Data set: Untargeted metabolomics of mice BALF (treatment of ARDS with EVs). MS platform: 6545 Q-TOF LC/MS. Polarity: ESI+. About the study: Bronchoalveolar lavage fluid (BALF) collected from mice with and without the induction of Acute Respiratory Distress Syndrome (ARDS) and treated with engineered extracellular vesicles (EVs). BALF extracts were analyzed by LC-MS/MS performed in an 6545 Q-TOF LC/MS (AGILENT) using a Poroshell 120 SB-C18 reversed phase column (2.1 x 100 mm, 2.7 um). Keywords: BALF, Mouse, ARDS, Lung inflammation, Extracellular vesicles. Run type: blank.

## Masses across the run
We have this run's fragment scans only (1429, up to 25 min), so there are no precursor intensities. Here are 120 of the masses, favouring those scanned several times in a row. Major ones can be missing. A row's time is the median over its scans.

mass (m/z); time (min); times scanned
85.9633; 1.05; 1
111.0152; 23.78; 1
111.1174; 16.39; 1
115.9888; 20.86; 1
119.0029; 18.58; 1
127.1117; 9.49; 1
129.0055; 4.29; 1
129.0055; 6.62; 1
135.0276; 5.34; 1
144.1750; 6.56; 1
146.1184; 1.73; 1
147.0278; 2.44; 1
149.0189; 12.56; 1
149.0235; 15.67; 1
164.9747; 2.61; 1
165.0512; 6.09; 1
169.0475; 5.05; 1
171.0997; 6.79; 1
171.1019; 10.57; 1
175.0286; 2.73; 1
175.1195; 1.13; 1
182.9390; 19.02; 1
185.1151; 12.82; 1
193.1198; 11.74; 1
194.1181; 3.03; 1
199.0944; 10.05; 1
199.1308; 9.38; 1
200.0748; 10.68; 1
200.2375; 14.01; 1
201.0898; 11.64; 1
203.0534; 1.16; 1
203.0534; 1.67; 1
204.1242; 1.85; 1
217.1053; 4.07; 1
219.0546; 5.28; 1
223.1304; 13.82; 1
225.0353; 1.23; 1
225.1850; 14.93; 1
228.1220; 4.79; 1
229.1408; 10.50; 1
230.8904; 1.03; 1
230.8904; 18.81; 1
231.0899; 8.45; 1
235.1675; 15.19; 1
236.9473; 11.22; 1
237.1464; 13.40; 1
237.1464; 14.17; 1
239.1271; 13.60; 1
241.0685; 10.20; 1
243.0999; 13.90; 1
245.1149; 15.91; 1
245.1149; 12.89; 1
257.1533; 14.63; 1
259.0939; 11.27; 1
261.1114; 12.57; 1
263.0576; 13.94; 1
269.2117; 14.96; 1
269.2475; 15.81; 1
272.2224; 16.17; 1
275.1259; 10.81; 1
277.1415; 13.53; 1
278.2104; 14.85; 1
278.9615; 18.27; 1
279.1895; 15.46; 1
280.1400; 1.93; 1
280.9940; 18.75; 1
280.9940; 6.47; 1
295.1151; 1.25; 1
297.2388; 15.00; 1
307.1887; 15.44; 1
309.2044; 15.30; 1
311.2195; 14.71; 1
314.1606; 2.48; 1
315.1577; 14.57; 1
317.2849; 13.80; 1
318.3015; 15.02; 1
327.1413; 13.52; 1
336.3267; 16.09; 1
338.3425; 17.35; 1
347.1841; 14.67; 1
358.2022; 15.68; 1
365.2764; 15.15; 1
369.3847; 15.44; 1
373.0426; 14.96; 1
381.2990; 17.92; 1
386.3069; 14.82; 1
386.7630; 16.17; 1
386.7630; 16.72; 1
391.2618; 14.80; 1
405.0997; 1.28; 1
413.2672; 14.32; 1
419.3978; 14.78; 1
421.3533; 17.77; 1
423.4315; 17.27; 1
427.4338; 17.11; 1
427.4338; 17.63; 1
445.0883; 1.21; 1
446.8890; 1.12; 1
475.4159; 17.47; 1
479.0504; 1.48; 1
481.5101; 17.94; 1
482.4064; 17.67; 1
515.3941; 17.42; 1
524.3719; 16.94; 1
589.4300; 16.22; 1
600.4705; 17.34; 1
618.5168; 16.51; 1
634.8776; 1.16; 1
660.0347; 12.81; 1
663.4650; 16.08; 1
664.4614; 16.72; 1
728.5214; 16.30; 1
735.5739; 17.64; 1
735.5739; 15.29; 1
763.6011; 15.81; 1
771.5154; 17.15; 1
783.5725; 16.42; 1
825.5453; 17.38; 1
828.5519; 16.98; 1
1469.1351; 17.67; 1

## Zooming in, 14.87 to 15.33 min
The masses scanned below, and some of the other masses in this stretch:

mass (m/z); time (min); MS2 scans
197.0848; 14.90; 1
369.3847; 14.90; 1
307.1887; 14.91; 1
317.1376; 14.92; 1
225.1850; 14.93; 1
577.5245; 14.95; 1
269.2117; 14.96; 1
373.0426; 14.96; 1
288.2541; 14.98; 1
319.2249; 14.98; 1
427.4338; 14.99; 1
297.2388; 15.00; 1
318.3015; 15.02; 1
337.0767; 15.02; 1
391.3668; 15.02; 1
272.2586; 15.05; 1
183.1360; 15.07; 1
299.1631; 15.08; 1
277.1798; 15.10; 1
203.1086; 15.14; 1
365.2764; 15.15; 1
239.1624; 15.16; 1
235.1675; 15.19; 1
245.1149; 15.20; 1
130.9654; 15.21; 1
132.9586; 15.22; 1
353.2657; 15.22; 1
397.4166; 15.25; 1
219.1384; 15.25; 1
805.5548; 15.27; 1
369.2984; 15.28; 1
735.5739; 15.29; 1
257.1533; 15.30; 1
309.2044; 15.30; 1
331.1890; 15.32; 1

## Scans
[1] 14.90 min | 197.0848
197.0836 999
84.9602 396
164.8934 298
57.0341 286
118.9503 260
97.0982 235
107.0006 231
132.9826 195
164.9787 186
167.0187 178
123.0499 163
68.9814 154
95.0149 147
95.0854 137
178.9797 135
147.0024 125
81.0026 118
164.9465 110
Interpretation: No annotation.

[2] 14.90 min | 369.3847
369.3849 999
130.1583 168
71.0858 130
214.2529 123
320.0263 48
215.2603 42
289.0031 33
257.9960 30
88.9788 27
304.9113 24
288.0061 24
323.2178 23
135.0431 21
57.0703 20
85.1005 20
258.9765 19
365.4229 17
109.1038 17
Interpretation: Tentative composition C23H49N2O+. Confidence 0.80.
Peak formulas, by exact mass: 57.0703 C4H9+; 71.0858 C5H11+; 85.1005 C6H13+; 130.1583 C8H20N+; 214.2529 C14H32N+ loss of C9H17NO; 369.3849 C23H49N2O+ precursor

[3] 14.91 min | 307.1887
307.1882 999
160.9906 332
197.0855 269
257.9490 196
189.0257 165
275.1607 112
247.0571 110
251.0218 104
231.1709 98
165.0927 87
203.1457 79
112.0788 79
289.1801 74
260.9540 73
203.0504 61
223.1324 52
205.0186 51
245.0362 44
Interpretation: Precursor loses CH4O to 275.1607.

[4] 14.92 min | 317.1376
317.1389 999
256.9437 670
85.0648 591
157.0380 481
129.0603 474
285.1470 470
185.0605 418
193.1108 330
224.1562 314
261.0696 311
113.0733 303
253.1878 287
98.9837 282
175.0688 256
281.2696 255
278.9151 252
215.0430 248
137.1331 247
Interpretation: Tentative composition C16H22NaO5+. This spectrum alone may not be enough to confirm it. Some main peaks are unassigned, so the spectrum may be mixed.

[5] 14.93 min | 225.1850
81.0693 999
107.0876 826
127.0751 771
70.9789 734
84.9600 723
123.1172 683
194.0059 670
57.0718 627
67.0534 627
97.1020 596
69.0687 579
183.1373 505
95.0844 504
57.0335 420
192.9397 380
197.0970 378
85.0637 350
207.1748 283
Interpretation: Ion formula C14H25O2+; adduct and structure open. Confidence 0.98.
Peak formulas, by exact mass: 57.0335 C3H5O+ loss of C11H20O; 67.0534 C5H7+ loss of C9H18O2; 69.0687 C5H9+ loss of C9H16O2; 81.0693 C6H9+ loss of C8H16O2; 85.0637 C5H9O+ loss of C9H16O; 95.0844 C7H11+ loss of C7H14O2; 97.1020 C7H13+ loss of C7H12O2; 123.1172 C9H15+ loss of C5H10O2; 127.0751 C7H11O2+ loss of C7H14; 183.1373 C11H19O2+ loss of C3H6; 207.1748 C14H23O+ loss of H2O

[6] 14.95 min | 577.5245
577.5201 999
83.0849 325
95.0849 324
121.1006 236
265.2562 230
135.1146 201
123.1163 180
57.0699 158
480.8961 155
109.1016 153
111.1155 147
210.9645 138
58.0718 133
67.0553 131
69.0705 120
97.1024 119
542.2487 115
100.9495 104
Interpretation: Tentative composition C37H69O4+.

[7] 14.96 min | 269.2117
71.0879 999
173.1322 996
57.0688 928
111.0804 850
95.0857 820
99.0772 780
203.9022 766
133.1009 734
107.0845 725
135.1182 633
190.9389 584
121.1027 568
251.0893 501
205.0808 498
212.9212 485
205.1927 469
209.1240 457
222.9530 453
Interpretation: Ion formula C16H29O3+; adduct and structure open.

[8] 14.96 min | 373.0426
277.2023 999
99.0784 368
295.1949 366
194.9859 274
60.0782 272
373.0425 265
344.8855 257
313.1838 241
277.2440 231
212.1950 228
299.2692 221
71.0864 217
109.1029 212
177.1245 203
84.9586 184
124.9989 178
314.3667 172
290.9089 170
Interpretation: No confident match or formula.

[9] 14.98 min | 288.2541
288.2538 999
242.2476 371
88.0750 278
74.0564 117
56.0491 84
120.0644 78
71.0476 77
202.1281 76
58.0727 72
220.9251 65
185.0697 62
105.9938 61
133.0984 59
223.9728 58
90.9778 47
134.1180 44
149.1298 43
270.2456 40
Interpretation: C16H34NO3+; most likely C16H33NO3 as [M+H]+. No structure assigned.

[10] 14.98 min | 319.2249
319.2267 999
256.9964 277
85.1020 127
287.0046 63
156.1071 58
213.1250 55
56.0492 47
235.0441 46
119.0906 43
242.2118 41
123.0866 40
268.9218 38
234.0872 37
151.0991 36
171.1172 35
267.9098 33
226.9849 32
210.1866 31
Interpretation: Unknown.

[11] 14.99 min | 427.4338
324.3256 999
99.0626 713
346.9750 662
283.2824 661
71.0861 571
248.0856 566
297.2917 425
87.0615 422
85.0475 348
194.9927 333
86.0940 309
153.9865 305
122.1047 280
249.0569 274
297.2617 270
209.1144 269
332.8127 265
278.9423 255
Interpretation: No annotation.

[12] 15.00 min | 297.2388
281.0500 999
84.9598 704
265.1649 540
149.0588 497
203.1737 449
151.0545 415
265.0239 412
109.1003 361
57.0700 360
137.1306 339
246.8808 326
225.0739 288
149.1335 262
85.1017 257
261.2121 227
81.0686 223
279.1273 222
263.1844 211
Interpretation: No annotation.

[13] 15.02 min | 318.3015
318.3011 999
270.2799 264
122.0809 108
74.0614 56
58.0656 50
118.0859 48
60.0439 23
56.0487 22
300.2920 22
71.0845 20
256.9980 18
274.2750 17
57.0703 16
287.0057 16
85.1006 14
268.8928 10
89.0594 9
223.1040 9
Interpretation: Tentatively N,N-bis(2-hydroxyethyl)tetradecan-1-amine oxide, CCCCCCCCCCCCCC[N+]([O-])(CCO)CCO or a related isomer (C18H39NO3, [M+H]+). Confidence 0.66. Class: Organonitrogen compounds.
Peak formulas, by exact mass: 56.0487 C3H6N+; 57.0703 C4H9+; 58.0656 C3H8N+; 60.0439 C2H6NO+; 71.0845 C5H11+; 74.0614 C3H8NO+; 85.1006 C6H13+; 118.0859 C5H12NO2+; 122.0809 C4H12NO3+ loss of C14H28; 270.2799 C17H36NO+ loss of CH4O2; 274.2750 C16H36NO2+ loss of C2H4O; 300.2920 C18H38NO2+ loss of H2O; 318.3011 C18H40NO3+ precursor

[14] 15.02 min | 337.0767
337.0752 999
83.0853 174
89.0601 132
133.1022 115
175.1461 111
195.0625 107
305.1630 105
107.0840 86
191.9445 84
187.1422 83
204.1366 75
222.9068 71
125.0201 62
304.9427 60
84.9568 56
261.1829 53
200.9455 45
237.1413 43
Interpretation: No confident match or formula.

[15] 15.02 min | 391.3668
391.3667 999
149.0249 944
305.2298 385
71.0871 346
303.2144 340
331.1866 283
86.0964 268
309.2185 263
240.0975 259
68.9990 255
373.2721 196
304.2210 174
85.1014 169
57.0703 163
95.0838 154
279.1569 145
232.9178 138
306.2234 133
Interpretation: Tentative composition C23H48N2NaO+. This ion alone may not settle the call.

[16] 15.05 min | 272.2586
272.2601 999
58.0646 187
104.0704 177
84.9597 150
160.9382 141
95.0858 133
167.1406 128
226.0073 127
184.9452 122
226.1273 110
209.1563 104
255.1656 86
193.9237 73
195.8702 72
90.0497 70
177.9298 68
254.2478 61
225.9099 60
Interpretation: Tentative composition C16H34NO2+.

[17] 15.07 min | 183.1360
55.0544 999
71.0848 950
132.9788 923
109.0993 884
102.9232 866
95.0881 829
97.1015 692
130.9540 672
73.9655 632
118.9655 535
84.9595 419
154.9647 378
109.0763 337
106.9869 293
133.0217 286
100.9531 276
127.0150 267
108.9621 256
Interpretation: Unknown.

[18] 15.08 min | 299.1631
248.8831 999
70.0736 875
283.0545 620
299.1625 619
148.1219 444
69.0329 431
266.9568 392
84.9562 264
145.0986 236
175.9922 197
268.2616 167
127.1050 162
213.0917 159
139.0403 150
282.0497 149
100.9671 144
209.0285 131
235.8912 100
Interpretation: Ion formula C17H24NaO3+; adduct and structure open. This ion alone may not settle the call.

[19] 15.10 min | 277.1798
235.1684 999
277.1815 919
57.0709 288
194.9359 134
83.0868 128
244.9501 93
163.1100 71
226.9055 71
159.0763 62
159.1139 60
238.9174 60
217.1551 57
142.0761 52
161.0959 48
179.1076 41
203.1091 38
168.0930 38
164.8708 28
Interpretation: Tentative composition C17H25O3+. Confidence 0.60.
Peak formulas, by exact mass: 57.0709 C4H9+; 83.0868 C6H11+ loss of C11H14O3; 161.0959 C11H13O+ loss of C6H12O2; 179.1076 C11H15O2+ loss of C6H10O; 235.1684 C15H23O2+ loss of C2H2O; 277.1815 C17H25O3+ precursor

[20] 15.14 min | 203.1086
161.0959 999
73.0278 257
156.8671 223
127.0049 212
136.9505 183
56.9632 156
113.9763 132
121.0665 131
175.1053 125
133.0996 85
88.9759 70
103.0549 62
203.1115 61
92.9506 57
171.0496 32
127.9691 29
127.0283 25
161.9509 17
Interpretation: Tentative composition C13H15O2+. Confidence 0.64.
Peak formulas, by exact mass: 73.0278 C3H5O2+ loss of C10H10; 103.0549 C8H7+ loss of C5H8O2; 161.0959 C11H13O+ loss of C2H2O
Structure candidates for C13H14O2 [M+H]+, most likely first: 0.36 octadecanoyl-[ACP], C=C(C)C1Cc2cc(C(C)=O)ccc2O1; 0.64 something else

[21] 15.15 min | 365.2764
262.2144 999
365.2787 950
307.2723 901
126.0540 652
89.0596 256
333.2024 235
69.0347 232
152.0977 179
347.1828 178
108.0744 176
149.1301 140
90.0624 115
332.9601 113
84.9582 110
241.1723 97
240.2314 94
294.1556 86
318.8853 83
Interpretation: Tentatively Lauramidopropyl betaine, CCCCCCCCCCCC(=O)NCCC[N+](C)(C)CC(=O)[O-] or a related isomer (C19H38N2O3, [M+Na]+). This scan alone may not settle the call. Confidence 0.61.
Peak formulas, by exact mass: 69.0347 C4H5O+; 240.2314 C15H30NO+ loss of C4H8NNaO2; 262.2144 C15H29NNaO+ loss of C4H9NO2; 307.2723 C17H36N2NaO+ loss of C2H2O2; 365.2787 C19H38N2NaO3+ precursor
Structure candidates for C19H38N2O3 [M+Na]+, most likely first: 0.30 Lauramidopropyl betaine, CCCCCCCCCCCC(=O)NCCC[N+](C)(C)CC(=O)[O-]; 0.70 something else

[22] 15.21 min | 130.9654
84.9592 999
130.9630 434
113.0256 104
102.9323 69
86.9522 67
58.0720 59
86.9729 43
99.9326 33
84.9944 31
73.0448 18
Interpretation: Reads as inorganic or metal-containing ion. This scan alone may not settle the call. Confidence 0.66.

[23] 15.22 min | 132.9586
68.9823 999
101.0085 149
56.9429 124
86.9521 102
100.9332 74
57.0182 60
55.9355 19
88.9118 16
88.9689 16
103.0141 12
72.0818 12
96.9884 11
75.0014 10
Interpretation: Reads as inorganic or metal-containing ion. Confidence 0.80.

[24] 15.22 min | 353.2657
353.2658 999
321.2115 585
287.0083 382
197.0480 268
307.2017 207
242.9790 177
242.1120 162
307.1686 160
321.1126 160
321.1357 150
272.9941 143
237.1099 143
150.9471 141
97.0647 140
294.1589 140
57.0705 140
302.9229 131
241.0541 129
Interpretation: Tentative composition C19H38NaO4+. This ion alone may not settle the call. Some main peaks are unassigned, so the spectrum may be mixed.

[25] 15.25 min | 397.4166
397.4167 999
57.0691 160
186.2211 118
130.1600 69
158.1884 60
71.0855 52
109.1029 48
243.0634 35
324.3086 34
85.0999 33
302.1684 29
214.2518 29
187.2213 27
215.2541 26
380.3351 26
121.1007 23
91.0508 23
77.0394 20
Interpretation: C25H53N2O+; most likely C25H52N2O as [M+H]+. No structure assigned. Confidence 0.81.
Peak formulas, by exact mass: 57.0691 C4H9+; 71.0855 C5H11+; 77.0394 C6H5+; 121.1007 C9H13+; 130.1600 C8H20N+; 186.2211 C12H28N+; 214.2518 C14H32N+ loss of C11H21NO; 397.4167 C25H53N2O+ precursor

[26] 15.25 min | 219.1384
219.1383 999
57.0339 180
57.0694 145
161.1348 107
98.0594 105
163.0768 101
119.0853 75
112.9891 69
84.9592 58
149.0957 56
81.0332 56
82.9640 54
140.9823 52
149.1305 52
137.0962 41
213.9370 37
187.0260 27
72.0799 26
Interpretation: C14H19O2+; most likely C14H18O2 as [M+H]+. No structure assigned. Confidence 0.81.
Peak formulas, by exact mass: 57.0339 C3H5O+ loss of C11H14O; 57.0694 C4H9+ loss of C10H10O2; 81.0332 C5H5O+ loss of C9H14O; 119.0853 C9H11+ loss of C5H8O2; 137.0962 C9H13O+ loss of C5H6O; 149.0957 C10H13O+ loss of C4H6O; 163.0768 C10H11O2+ loss of C4H8; 219.1383 C14H19O2+ precursor

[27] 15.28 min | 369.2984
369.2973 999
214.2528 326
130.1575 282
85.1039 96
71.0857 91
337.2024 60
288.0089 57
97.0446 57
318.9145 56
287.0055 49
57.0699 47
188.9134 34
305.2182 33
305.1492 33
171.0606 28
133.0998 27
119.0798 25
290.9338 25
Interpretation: Unassigned.

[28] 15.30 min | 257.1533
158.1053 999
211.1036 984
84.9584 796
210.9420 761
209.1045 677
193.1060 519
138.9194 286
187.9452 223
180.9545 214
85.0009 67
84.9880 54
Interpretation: Tentative composition C15H22NaO2+. This ion alone may not settle the call. Some main peaks are unassigned, so the spectrum may be mixed.

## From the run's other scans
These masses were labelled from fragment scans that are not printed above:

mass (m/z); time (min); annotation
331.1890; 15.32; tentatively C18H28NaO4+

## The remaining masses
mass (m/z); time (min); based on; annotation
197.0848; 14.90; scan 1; no label
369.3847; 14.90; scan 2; tentatively C23H49N2O+
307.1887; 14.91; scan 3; no label
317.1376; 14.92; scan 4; tentatively C16H22NaO5+ (the spectrum may be mixed)
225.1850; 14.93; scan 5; C14H25O2+
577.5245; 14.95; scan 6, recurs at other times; tentatively C37H69O4+ (perhaps background, or a peak's tail)
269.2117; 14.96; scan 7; probably C16H29O3+
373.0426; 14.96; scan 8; no label
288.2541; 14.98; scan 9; probably C16H33NO3 [M+H]+
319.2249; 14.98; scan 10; no label
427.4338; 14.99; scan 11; no label
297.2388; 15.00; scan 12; no label
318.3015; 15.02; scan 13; tentatively N,N-bis(2-hydroxyethyl)tetradecan-1-amine oxide or an isomer, C18H39NO3 [M+H]+, usually a lab contaminant
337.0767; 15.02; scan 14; no label
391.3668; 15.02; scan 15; tentatively C23H48N2NaO+
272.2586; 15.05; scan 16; tentatively C16H34NO2+
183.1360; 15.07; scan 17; no label
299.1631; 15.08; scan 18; probably C17H24NaO3+
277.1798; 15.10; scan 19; tentatively C17H25O3+
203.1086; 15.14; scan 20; tentatively C13H15O2+
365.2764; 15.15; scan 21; tentatively Lauramidopropyl betaine or an isomer, C19H38N2O3 [M+Na]+, usually a lab contaminant
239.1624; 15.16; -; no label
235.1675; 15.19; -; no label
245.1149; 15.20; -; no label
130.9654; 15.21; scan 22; probably an inorganic or metal-containing ion
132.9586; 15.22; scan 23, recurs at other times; probably an inorganic or metal-containing ion (perhaps background, or a peak's tail)
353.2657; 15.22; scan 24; tentatively C19H38NaO4+ (the spectrum may be mixed)
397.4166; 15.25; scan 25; probably C25H52N2O [M+H]+
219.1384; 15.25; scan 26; probably C14H18O2 [M+H]+
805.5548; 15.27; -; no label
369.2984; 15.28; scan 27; no label
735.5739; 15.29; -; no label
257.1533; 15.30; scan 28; tentatively C15H22NaO2+ (the spectrum may be mixed)
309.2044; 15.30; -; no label